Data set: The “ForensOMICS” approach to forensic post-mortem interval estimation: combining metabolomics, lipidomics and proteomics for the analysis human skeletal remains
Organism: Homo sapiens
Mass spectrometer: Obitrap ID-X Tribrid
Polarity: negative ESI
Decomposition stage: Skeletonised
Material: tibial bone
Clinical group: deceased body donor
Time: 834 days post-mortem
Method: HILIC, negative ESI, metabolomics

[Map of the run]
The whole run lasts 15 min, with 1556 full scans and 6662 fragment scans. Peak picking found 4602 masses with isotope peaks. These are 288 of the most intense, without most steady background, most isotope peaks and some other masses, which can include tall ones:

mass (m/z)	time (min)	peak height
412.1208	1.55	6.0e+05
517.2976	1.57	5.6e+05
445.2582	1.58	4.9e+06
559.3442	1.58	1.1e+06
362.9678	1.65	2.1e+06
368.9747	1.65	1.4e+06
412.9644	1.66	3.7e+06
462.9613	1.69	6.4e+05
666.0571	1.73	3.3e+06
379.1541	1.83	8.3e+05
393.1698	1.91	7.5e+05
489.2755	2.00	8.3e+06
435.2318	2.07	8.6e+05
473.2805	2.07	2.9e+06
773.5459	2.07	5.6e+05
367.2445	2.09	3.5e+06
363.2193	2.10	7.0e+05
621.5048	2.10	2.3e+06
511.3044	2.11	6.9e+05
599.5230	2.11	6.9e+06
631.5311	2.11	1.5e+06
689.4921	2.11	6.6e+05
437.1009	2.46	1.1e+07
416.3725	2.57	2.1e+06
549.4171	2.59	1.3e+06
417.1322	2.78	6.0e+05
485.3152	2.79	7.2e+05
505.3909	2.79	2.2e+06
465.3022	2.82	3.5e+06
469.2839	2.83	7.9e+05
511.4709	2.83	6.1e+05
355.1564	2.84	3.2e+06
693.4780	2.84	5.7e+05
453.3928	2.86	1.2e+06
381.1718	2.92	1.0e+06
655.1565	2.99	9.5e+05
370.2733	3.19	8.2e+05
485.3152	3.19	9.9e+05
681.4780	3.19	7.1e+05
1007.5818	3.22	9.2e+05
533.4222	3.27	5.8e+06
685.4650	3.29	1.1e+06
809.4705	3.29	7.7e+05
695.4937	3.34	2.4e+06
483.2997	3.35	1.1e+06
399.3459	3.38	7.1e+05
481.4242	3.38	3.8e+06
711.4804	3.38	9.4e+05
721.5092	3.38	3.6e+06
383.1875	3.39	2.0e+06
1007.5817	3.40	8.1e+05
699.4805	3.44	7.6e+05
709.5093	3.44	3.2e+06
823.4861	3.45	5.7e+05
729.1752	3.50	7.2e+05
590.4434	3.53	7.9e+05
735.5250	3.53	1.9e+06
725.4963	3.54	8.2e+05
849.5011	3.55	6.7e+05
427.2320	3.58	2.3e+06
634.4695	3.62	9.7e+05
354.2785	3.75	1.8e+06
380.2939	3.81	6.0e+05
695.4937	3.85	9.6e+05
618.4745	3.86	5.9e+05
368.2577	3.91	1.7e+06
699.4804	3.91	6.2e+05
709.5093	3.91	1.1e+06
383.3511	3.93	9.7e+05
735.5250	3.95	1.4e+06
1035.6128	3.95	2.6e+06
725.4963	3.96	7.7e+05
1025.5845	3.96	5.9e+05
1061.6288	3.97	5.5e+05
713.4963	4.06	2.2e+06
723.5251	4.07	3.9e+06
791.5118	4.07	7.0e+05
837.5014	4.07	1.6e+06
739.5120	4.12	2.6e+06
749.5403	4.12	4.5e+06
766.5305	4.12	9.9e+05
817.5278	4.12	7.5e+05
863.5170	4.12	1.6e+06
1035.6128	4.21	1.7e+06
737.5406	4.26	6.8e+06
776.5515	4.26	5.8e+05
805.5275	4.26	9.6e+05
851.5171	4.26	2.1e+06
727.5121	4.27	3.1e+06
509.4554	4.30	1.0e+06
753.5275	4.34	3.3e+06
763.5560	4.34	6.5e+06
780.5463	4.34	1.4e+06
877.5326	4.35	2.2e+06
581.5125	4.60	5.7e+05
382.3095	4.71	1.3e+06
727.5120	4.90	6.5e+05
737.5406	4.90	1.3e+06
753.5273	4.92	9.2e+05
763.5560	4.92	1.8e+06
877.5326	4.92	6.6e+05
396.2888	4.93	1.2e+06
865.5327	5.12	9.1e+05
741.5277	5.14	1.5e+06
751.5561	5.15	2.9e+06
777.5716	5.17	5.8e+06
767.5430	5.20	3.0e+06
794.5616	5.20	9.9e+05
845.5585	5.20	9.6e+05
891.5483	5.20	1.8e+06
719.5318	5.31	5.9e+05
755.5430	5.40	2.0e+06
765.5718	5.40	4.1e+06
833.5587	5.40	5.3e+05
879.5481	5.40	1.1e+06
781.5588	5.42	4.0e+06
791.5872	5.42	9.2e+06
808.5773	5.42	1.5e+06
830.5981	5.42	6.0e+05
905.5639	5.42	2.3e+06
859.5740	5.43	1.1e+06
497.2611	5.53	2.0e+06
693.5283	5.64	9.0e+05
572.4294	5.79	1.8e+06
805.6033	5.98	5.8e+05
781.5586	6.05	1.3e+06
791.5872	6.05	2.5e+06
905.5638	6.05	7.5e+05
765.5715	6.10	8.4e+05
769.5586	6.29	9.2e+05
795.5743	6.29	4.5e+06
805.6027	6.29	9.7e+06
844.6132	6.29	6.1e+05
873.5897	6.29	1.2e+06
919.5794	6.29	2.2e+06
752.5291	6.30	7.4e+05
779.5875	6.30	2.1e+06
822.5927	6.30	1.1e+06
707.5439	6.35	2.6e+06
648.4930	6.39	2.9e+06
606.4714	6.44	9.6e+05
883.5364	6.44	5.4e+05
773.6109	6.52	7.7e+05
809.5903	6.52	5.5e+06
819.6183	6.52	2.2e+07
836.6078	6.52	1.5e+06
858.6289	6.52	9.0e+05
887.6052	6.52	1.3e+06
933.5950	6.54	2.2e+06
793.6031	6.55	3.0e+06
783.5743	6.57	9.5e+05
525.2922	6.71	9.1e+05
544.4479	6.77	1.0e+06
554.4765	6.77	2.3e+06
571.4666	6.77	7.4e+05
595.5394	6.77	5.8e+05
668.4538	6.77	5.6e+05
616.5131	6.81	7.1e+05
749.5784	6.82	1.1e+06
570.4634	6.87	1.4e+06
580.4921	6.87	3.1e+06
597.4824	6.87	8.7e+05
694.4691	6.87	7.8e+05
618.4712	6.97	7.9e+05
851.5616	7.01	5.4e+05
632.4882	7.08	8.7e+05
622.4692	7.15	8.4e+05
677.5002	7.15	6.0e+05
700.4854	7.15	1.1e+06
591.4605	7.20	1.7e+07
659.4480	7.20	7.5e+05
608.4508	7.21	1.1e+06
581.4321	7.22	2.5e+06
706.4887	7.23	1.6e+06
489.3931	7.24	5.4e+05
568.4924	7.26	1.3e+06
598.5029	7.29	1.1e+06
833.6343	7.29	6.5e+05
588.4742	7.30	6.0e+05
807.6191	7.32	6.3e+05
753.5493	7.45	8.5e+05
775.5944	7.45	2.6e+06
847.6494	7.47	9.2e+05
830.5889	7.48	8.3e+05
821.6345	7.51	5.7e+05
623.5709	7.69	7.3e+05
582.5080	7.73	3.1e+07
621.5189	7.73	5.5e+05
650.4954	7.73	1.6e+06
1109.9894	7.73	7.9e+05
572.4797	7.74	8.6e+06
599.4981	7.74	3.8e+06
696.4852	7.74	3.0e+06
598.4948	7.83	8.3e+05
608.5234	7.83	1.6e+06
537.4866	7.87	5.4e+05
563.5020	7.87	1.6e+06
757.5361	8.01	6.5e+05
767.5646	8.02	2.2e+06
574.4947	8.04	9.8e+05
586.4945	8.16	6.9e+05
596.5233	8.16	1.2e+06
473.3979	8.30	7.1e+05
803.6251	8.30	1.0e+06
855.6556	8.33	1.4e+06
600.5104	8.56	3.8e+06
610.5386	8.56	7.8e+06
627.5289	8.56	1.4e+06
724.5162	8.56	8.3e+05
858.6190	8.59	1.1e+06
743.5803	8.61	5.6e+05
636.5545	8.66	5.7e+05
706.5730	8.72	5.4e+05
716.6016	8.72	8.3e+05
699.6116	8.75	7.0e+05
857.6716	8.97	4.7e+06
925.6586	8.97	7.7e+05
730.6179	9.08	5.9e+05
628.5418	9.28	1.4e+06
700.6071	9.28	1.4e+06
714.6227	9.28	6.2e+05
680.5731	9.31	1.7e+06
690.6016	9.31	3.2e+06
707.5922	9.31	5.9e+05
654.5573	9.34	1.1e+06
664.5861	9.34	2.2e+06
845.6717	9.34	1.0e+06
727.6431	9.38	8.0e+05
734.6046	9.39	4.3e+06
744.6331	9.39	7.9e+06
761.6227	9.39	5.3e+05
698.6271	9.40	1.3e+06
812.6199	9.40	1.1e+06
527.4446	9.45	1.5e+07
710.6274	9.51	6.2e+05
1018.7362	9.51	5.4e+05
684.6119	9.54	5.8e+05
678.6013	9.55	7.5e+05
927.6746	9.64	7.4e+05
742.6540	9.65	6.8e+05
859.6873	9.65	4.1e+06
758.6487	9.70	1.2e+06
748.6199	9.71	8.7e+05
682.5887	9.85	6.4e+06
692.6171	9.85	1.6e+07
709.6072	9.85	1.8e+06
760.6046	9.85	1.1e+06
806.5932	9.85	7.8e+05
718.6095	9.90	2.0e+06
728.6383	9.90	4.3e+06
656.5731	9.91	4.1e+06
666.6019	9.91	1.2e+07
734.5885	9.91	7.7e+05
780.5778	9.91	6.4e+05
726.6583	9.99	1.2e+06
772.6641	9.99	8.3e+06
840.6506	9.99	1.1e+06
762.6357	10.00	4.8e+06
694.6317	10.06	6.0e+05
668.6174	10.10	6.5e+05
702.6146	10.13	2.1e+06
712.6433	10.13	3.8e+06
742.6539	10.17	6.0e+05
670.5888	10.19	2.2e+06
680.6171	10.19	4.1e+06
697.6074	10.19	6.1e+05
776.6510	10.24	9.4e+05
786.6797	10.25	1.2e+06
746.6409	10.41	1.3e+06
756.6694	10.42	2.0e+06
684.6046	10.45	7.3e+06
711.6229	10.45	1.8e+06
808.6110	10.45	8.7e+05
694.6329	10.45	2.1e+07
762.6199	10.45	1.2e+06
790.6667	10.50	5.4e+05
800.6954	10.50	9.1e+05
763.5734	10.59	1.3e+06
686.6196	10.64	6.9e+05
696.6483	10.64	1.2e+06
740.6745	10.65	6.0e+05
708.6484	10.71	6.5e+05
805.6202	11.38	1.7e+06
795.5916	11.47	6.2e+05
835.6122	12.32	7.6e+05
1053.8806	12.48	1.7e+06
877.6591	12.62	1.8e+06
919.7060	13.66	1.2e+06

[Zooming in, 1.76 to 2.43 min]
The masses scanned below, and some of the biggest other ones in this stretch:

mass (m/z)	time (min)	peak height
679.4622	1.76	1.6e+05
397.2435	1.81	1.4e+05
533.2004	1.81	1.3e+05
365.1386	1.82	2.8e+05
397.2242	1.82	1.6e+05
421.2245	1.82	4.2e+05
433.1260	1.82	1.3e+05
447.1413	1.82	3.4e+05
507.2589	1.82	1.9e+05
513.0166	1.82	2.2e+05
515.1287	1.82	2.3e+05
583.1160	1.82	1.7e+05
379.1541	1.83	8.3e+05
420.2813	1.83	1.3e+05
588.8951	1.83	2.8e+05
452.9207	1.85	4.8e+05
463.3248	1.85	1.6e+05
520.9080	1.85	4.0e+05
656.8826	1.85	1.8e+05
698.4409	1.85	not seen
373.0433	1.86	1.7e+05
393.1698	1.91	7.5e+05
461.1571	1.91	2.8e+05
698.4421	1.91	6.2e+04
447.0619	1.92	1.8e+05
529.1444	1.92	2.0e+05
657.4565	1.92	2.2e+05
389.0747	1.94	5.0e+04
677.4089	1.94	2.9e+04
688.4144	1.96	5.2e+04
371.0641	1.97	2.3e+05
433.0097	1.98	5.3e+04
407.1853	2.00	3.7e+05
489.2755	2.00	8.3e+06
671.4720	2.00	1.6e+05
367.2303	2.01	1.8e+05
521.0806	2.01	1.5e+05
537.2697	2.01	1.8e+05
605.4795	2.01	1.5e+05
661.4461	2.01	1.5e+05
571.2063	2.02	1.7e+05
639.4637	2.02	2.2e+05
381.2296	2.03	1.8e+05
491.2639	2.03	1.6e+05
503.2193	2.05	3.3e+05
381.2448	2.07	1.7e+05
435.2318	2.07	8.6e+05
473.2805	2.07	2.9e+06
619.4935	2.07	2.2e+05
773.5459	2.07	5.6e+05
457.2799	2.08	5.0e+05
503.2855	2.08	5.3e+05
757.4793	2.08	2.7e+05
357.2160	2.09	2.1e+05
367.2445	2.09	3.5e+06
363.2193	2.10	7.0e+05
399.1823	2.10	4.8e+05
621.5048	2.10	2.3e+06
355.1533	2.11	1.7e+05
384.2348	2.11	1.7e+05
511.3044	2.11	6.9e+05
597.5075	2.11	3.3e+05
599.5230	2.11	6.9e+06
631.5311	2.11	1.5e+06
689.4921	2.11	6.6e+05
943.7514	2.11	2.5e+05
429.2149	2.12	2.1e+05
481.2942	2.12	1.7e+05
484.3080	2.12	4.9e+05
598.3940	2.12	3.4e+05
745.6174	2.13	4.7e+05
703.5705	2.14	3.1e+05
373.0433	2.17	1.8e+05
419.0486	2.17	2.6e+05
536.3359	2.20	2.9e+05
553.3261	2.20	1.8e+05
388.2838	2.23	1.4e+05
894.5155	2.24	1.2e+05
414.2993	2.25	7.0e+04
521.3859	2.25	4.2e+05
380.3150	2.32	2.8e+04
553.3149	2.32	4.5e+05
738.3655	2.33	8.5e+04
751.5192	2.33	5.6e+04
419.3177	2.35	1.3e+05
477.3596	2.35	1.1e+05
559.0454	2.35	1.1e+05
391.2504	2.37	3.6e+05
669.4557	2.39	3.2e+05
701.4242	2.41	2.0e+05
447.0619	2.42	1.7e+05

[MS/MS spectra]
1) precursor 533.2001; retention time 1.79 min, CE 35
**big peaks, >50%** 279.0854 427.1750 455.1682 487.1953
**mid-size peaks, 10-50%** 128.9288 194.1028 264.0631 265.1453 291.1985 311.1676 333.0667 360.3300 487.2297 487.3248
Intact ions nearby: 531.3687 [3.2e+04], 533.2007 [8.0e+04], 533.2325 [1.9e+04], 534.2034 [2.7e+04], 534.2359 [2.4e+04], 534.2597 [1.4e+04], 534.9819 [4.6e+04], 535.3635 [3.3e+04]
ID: Tentative composition C27H33O11-.
Annotated peaks:
m/z 487.1953 C26H31O9- loss of CH2O2
m/z 455.1682 C25H27O8- loss of C2H6O3
m/z 427.1750 C24H27O7-
m/z 279.0854 C14H15O6-
m/z 265.1453 C15H21O4-

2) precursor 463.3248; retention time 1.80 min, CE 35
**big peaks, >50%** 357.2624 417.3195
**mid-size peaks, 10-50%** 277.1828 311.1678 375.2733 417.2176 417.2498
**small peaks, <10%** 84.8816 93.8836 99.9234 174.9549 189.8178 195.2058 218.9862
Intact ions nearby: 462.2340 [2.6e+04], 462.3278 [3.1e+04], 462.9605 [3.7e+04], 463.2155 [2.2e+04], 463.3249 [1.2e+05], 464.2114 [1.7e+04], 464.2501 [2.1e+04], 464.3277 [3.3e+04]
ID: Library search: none. Formula candidates: C28H47O3S- 0.39. Mass differences fit CH2O2 to 417.3195.

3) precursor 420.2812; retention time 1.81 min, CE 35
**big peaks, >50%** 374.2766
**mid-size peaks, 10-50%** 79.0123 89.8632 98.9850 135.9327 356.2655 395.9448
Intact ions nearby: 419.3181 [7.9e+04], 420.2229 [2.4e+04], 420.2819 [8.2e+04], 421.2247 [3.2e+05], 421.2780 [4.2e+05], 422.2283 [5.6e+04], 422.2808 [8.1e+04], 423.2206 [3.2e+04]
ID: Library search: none. Formula: undetermined. Mass differences fit CH2O2 to 374.2766, CH2O2 + H2O to 356.2655.

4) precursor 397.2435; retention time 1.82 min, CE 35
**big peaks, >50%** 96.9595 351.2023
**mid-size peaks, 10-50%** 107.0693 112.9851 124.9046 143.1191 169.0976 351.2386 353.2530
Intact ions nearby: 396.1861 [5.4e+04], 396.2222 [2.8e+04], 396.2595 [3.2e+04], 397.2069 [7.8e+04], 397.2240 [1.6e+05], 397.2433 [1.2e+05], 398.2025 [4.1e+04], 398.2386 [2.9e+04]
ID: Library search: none. Formula: undetermined. Mass differences fit CO2 to 353.2530, CH2O2 to 351.2386, C2H6O to 351.2023. The spectrum may be mixed.

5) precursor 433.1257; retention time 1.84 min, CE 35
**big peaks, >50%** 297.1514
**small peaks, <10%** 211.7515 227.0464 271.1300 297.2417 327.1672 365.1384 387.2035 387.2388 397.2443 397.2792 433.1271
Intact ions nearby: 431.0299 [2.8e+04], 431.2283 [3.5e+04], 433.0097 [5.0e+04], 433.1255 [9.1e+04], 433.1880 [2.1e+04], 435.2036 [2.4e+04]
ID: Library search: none. Formula candidates: C21H25N2O4S2- 0.18.

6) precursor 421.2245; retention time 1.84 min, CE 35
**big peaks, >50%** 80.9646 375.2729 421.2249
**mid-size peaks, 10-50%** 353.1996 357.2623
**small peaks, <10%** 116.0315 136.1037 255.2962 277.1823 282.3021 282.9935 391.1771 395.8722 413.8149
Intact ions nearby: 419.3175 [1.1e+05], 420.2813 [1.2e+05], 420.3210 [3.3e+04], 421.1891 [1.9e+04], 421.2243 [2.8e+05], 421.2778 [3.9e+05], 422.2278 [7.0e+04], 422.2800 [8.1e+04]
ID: Likely formula C20H38O7S ([M-H]-, ion C20H37O7S-). The spectrum may be mixed.
Annotated peaks:
m/z 421.2249 C20H37O7S- (precursor)
m/z 391.1771 C18H31O7S- loss of C2H6
m/z 357.2623 C20H37O5- loss of O2S
m/z 353.1996 C16H33O6S- loss of C4H4O
m/z 80.9646 HO3S-
Ranked candidates for C20H38O7S [M-H]-:
Docusate, CCCCC(CC)COC(=O)CC(C(=O)OCC(CC)CCCC)S(=O)(=O)O: 0.26
1,4-dioctoxy-1,4-dioxobutane-2-sulfonic acid, CCCCCCCCOC(=O)CC(C(=O)OCCCCCCCC)S(=O)(=O)O: 0.10
2,3-bis(2-ethylhexyl)-2-sulfobutanedioic acid, CCCCC(CC)CC(C(=O)O)C(CC(CC)CCCC)(C(=O)O)S(=O)(=O)O: 0.08
none of these: 0.56

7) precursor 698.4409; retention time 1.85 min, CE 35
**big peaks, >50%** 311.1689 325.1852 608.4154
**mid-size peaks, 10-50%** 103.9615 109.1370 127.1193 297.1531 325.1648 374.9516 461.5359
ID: Likely formula C32H59N7O7 ([M+HCOO]-, ion C33H60N7O9-). Likely class: Carboxylic acids and derivatives. This scan alone may not settle the call.
Annotated peaks:
m/z 608.4154 C30H54N7O6- loss of C3H6O3

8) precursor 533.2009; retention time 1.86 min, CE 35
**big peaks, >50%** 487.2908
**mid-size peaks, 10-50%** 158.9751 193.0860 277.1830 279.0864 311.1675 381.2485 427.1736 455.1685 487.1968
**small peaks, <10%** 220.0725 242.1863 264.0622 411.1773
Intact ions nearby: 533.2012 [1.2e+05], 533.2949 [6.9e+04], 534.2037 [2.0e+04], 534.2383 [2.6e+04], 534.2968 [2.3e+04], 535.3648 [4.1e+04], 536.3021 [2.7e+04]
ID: Tentative composition C27H33O11-. This scan alone may not settle the call. Some main peaks are unassigned, so the spectrum may be mixed.

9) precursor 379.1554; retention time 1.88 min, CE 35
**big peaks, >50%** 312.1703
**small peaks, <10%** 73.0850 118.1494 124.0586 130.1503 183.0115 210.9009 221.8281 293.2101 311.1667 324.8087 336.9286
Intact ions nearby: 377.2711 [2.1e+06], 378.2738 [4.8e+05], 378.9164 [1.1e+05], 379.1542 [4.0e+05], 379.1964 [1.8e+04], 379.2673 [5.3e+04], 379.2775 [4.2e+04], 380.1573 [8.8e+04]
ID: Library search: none. Formula: undetermined.

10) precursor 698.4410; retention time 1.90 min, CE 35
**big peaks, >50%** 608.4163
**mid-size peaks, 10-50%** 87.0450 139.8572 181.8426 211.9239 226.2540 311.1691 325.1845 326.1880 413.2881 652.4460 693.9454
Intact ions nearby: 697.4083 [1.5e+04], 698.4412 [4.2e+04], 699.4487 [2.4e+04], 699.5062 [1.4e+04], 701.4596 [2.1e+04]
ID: Composition C33H60N7O9-; not identified further. Likely class: Carboxylic acids and derivatives. This scan alone may not settle the call.
Annotated peaks:
m/z 226.2540 C15H32N-
m/z 87.0450 C4H7O2-

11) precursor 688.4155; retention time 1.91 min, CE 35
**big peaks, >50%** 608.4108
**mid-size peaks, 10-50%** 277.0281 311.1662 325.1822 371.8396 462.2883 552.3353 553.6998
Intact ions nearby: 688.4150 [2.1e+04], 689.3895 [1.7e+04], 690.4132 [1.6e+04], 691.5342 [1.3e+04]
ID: Likely formula C32H59N7O7 ([M+Cl]-, ion C32H59ClN7O7-). This scan alone may not settle the call.

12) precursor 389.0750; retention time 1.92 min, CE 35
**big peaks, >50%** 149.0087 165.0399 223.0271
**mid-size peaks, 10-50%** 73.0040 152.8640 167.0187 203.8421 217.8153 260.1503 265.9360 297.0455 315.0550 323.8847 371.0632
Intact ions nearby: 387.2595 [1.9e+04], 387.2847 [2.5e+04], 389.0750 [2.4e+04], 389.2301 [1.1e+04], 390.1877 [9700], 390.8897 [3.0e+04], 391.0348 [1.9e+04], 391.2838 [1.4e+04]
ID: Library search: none. Formula candidates: C19H12F3N2O4- 0.47; C16H13N4O8- 0.11. Mass differences fit H2O to 371.0632.

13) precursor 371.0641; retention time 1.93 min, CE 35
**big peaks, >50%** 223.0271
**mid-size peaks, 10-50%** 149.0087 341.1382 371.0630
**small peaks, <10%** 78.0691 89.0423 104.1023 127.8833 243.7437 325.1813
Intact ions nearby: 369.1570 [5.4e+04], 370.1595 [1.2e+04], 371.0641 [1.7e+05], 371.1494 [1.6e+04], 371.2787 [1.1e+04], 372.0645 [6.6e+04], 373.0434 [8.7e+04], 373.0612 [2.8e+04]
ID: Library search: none. Formula candidates: C17H15N4O2S2- 0.13.

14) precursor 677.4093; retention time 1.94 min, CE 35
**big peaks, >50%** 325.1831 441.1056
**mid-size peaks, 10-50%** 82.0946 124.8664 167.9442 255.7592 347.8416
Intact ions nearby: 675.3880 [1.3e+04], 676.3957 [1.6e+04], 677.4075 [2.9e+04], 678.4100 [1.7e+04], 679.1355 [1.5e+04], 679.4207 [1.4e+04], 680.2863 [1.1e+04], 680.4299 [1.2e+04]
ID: Composition C34H61O13-; not identified further. This scan alone may not settle the call. Some main peaks are unassigned, so the spectrum may be mixed.

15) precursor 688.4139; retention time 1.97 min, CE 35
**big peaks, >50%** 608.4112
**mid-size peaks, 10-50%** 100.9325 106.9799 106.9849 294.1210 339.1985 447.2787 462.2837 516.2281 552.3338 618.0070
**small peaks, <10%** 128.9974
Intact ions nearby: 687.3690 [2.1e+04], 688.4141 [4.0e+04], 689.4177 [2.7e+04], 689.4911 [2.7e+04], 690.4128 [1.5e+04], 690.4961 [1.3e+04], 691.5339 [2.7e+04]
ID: Likely formula C32H59N7O7 ([M+Cl]-, ion C32H59ClN7O7-). This scan alone may not settle the call.
Annotated peaks:
m/z 516.2281 C21H35ClN7O6-

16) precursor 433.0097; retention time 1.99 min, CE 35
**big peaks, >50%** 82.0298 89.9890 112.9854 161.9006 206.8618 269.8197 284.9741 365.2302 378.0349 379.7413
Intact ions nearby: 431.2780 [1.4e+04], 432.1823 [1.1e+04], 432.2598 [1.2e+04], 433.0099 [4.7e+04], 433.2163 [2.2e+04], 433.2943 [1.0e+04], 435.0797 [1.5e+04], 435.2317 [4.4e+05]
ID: Reads as inorganic or metal-containing ion.

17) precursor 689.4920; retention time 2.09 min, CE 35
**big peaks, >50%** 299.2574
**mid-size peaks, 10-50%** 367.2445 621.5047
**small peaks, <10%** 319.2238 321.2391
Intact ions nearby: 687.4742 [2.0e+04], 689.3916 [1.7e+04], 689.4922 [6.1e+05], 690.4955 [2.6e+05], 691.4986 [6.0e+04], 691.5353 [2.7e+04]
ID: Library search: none. Formula candidates: C41H70O6P- 0.65; C48H65O3- 0.14; C41H69O8- 0.09. If right, neutral C41H71O6P, [M-H]-.

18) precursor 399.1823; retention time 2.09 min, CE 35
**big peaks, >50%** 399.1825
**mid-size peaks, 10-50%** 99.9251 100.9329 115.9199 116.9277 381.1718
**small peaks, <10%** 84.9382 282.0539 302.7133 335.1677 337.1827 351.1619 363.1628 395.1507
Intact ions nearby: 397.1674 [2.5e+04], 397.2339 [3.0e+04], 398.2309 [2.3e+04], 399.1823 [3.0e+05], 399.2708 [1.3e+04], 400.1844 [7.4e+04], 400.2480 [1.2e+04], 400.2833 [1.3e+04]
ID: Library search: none. Formula: undetermined. Mass differences fit H2O to 381.1718, 2 H2O to 363.1628.

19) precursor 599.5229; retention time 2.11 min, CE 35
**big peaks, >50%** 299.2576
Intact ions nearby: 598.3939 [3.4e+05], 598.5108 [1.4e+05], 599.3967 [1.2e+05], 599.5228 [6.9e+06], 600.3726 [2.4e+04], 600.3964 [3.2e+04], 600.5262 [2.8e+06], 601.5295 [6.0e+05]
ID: Composition C36H71O6-; not identified further. This scan alone may not settle the call.
Annotated peaks:
m/z 299.2576 C18H35O3-

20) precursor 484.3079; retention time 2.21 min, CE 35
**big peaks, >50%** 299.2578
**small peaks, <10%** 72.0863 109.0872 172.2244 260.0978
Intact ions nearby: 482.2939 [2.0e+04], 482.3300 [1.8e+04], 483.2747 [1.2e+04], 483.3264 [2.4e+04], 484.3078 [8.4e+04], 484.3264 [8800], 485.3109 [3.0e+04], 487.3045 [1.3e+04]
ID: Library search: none. Formula candidates: C22H46NO10- 0.10.

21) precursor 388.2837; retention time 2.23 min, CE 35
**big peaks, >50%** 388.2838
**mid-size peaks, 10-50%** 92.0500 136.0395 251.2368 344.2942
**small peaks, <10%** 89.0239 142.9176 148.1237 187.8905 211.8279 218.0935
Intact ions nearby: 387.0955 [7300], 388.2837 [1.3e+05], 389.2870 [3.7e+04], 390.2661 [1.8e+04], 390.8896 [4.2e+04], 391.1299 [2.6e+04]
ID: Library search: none. Formula candidates: C24H38NO3- 0.79. If right, neutral C24H39NO3, [M-H]-. Assuming C24H38NO3-: fragment formulas: 344.2942 C23H38NO-, 251.2368 C17H31O-, 136.0395 C7H6NO2-, 92.0500 C6H6N-, 89.0239 C3H5O3-. Mass differences fit CO2 to 344.2942.

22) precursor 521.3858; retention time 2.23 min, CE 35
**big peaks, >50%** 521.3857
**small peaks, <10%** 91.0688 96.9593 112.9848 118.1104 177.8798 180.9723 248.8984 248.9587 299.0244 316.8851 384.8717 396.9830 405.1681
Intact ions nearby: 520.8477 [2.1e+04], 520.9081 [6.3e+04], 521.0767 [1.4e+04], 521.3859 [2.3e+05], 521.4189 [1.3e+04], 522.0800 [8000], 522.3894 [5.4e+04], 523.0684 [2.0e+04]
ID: Tentative composition C31H53O6-. Another ion of the same compound would help confirm this.

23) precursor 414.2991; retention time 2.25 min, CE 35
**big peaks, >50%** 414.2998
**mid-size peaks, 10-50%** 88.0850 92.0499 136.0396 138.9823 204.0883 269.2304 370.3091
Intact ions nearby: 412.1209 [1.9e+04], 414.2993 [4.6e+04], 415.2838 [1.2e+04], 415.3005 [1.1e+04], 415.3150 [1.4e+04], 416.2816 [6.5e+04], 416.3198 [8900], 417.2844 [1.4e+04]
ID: Tentatively the lipid FA 18:2 amide of leucine (C24H43NO3, [M+Na-2H]-). Another ion of the same compound would help confirm this.
Annotated peaks:
m/z 414.2998 C24H41NNaO3- (precursor)
m/z 370.3091 C23H41NNaO- loss of CO2
m/z 136.0396 C7H6NO2-
m/z 92.0499 C6H6N-

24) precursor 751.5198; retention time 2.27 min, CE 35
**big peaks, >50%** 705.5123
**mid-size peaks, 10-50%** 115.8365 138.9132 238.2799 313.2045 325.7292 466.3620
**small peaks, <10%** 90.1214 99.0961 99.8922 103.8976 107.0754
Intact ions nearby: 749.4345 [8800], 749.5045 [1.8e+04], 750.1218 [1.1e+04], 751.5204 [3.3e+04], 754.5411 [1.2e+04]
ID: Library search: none. Formula candidates: C40H71N4O9- 0.15. Mass differences fit CH2O2 to 705.5123.

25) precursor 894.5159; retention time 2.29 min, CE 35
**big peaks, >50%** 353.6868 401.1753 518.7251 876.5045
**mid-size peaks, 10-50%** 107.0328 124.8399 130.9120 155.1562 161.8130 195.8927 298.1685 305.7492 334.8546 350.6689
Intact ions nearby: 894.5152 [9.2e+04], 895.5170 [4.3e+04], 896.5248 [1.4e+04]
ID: Tentative composition C41H71F3N7O11-. Another ion of the same compound would help confirm this. Some main peaks are unassigned, so the spectrum may be mixed.

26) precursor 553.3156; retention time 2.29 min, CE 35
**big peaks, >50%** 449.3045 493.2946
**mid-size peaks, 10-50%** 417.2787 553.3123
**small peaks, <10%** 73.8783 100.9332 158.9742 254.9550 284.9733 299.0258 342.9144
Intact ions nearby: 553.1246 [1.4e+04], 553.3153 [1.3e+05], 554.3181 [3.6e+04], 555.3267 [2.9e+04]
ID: Tentative composition C33H45O7-.
Annotated peaks:
m/z 553.3123 C33H45O7- (precursor)
m/z 493.2946 C31H41O5- loss of C2H4O2
m/z 449.3045 C30H41O3-
m/z 417.2787 C29H37O2-

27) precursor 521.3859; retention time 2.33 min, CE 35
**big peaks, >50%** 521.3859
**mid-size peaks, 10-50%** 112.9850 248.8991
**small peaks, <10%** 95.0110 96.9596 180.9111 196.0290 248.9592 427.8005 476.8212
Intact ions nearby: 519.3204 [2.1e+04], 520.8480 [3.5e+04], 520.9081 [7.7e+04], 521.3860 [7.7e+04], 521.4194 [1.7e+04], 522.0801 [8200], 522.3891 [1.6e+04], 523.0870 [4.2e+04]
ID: Tentative composition C31H53O6-. Another ion of the same compound would help confirm this. The spectrum may be mixed.

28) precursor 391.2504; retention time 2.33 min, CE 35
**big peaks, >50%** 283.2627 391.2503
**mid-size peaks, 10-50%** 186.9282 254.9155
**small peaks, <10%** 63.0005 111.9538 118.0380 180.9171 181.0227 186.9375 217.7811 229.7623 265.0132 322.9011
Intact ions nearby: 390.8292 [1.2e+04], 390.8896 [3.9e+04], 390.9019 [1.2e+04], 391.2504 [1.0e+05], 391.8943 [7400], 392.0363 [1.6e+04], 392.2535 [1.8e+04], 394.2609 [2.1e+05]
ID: Likely formula C20H40O5S ([M-H]-, ion C20H39O5S-).
Annotated peaks:
m/z 391.2503 C20H39O5S- (precursor)
m/z 283.2627 C18H35O2-
Ranked candidates for C20H40O5S [M-H]-:
2-octadecanoyloxyethanesulfonic acid, CCCCCCCCCCCCCCCCCC(=O)OCCS(=O)(=O)O: 0.31
none of these: 0.69

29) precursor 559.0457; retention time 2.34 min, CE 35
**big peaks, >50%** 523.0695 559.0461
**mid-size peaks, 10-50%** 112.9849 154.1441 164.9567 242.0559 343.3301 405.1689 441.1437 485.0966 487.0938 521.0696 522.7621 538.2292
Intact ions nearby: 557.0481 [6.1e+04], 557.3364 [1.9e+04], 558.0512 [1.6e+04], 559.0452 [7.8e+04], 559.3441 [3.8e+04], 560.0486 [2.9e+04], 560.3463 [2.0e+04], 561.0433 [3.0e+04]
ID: Tentative composition C25H28BrCl2O5-. What was isolated is the M+2 isotope of that ion.

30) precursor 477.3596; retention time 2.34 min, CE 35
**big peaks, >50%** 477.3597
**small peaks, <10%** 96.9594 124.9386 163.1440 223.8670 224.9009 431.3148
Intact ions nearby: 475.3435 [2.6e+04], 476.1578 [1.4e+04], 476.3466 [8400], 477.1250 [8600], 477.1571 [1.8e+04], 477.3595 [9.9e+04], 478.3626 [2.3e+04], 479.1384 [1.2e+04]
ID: Tentative composition C29H49O5-. Another ion of the same compound would help confirm this.

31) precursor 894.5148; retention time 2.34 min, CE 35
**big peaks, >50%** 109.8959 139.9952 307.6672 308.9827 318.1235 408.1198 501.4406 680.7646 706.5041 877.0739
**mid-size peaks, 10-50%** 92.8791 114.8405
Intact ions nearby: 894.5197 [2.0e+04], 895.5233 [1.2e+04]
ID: Tentative composition C41H71F3N7O11-. Another ion of the same compound would help confirm this.

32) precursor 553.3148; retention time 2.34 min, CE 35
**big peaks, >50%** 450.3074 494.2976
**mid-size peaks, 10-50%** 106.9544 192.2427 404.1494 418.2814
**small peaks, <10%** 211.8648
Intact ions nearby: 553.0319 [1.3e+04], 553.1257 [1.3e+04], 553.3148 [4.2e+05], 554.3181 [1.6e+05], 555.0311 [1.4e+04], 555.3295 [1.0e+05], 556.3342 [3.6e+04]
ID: Tentative composition C33H45O7-. This scan alone may not settle the call. Some main peaks are unassigned, so the spectrum may be mixed.

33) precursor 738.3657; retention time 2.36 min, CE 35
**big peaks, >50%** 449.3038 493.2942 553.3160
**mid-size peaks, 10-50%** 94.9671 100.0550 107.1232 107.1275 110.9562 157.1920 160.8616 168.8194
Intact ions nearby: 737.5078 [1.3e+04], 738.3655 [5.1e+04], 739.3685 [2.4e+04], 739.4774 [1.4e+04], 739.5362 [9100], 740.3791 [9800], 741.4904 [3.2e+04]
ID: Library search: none. Formula candidates: C45H53FNO5S- 0.09.

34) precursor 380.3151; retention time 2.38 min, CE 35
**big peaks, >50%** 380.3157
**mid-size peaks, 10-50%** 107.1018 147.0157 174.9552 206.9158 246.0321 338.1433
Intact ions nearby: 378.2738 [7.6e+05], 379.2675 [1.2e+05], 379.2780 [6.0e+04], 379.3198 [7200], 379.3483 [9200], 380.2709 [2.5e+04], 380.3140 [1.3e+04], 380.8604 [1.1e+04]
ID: Composition C23H42NO3-; not identified further. This scan alone may not settle the call. Some main peaks are unassigned, so the spectrum may be mixed. The spectrum may be mixed.

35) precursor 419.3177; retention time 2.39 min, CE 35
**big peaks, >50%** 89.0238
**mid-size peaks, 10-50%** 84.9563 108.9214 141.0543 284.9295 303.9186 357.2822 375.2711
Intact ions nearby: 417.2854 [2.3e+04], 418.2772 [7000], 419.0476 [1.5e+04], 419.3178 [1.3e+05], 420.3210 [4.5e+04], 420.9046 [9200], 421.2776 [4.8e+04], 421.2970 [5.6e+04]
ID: Tentative composition C24H44NaO4-. Another ion of the same compound would help confirm this.

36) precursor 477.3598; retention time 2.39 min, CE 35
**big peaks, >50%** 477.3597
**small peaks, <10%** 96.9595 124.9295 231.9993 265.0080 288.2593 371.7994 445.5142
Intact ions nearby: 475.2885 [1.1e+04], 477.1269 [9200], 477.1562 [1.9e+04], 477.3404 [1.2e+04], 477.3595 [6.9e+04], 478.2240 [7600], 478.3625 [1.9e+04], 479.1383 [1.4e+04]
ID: Tentative composition C29H49O5-. Another ion of the same compound would help confirm this.

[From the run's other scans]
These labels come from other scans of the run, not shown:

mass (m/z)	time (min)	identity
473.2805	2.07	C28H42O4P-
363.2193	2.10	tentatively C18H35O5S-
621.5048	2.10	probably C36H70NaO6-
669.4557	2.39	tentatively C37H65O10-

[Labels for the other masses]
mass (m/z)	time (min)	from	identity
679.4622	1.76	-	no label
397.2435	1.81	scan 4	no label
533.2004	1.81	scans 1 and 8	tentatively C27H33O11-
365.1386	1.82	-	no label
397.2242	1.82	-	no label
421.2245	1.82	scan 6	probably C20H38O7S [M-H]- (the spectrum may be mixed)
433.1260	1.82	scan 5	no label
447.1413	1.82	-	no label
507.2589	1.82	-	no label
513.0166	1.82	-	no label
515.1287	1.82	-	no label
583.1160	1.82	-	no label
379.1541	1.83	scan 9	no label
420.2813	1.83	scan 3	no label
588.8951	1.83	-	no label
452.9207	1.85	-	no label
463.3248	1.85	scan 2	no label
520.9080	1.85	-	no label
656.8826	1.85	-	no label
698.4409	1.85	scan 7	probably C32H59N7O7 [M+HCOO]- (not in the survey scan, so doubtful)
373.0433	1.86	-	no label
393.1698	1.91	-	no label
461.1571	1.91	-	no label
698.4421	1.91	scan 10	probably C33H60N7O9-
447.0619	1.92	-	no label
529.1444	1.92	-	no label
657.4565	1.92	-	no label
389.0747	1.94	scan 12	no label
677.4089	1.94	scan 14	probably C34H61O13- (the spectrum may be mixed)
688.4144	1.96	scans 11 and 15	probably C32H59N7O7 [M+Cl]-
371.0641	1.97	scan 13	no label
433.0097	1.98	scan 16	probably an inorganic or metal-containing ion
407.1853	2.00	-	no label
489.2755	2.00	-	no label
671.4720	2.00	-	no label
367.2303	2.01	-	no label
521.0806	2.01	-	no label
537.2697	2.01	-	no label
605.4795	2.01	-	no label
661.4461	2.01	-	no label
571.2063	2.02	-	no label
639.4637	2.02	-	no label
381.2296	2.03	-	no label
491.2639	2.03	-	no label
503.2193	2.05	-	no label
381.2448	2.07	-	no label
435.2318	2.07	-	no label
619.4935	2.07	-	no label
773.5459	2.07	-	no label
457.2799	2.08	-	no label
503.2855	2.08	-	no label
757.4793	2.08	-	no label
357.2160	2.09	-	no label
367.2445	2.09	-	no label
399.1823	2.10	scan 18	no label
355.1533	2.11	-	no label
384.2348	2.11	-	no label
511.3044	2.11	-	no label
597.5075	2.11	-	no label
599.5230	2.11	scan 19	probably C36H71O6-
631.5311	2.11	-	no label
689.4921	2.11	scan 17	no label
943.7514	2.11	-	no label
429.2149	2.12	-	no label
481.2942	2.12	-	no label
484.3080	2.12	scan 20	no label
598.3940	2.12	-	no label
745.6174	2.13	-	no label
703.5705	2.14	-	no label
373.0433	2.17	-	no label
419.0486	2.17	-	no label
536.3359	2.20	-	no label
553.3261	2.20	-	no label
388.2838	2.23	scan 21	no label
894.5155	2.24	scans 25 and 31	tentatively C41H71F3N7O11- (the spectrum may be mixed)
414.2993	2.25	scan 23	tentatively FA 18:2 amide of leucine, C24H43NO3 [M+Na-2H]-
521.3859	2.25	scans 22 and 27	tentatively C31H53O6-
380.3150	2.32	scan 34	probably C23H42NO3- (the spectrum may be mixed)
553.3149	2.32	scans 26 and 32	tentatively C33H45O7-
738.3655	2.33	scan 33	no label
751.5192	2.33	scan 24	no label
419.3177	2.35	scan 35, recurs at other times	tentatively C24H44NaO4- (perhaps background, or a peak's tail)
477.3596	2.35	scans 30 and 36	tentatively C29H49O5-
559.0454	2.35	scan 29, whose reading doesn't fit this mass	no label
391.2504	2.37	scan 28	probably C20H40O5S [M-H]-
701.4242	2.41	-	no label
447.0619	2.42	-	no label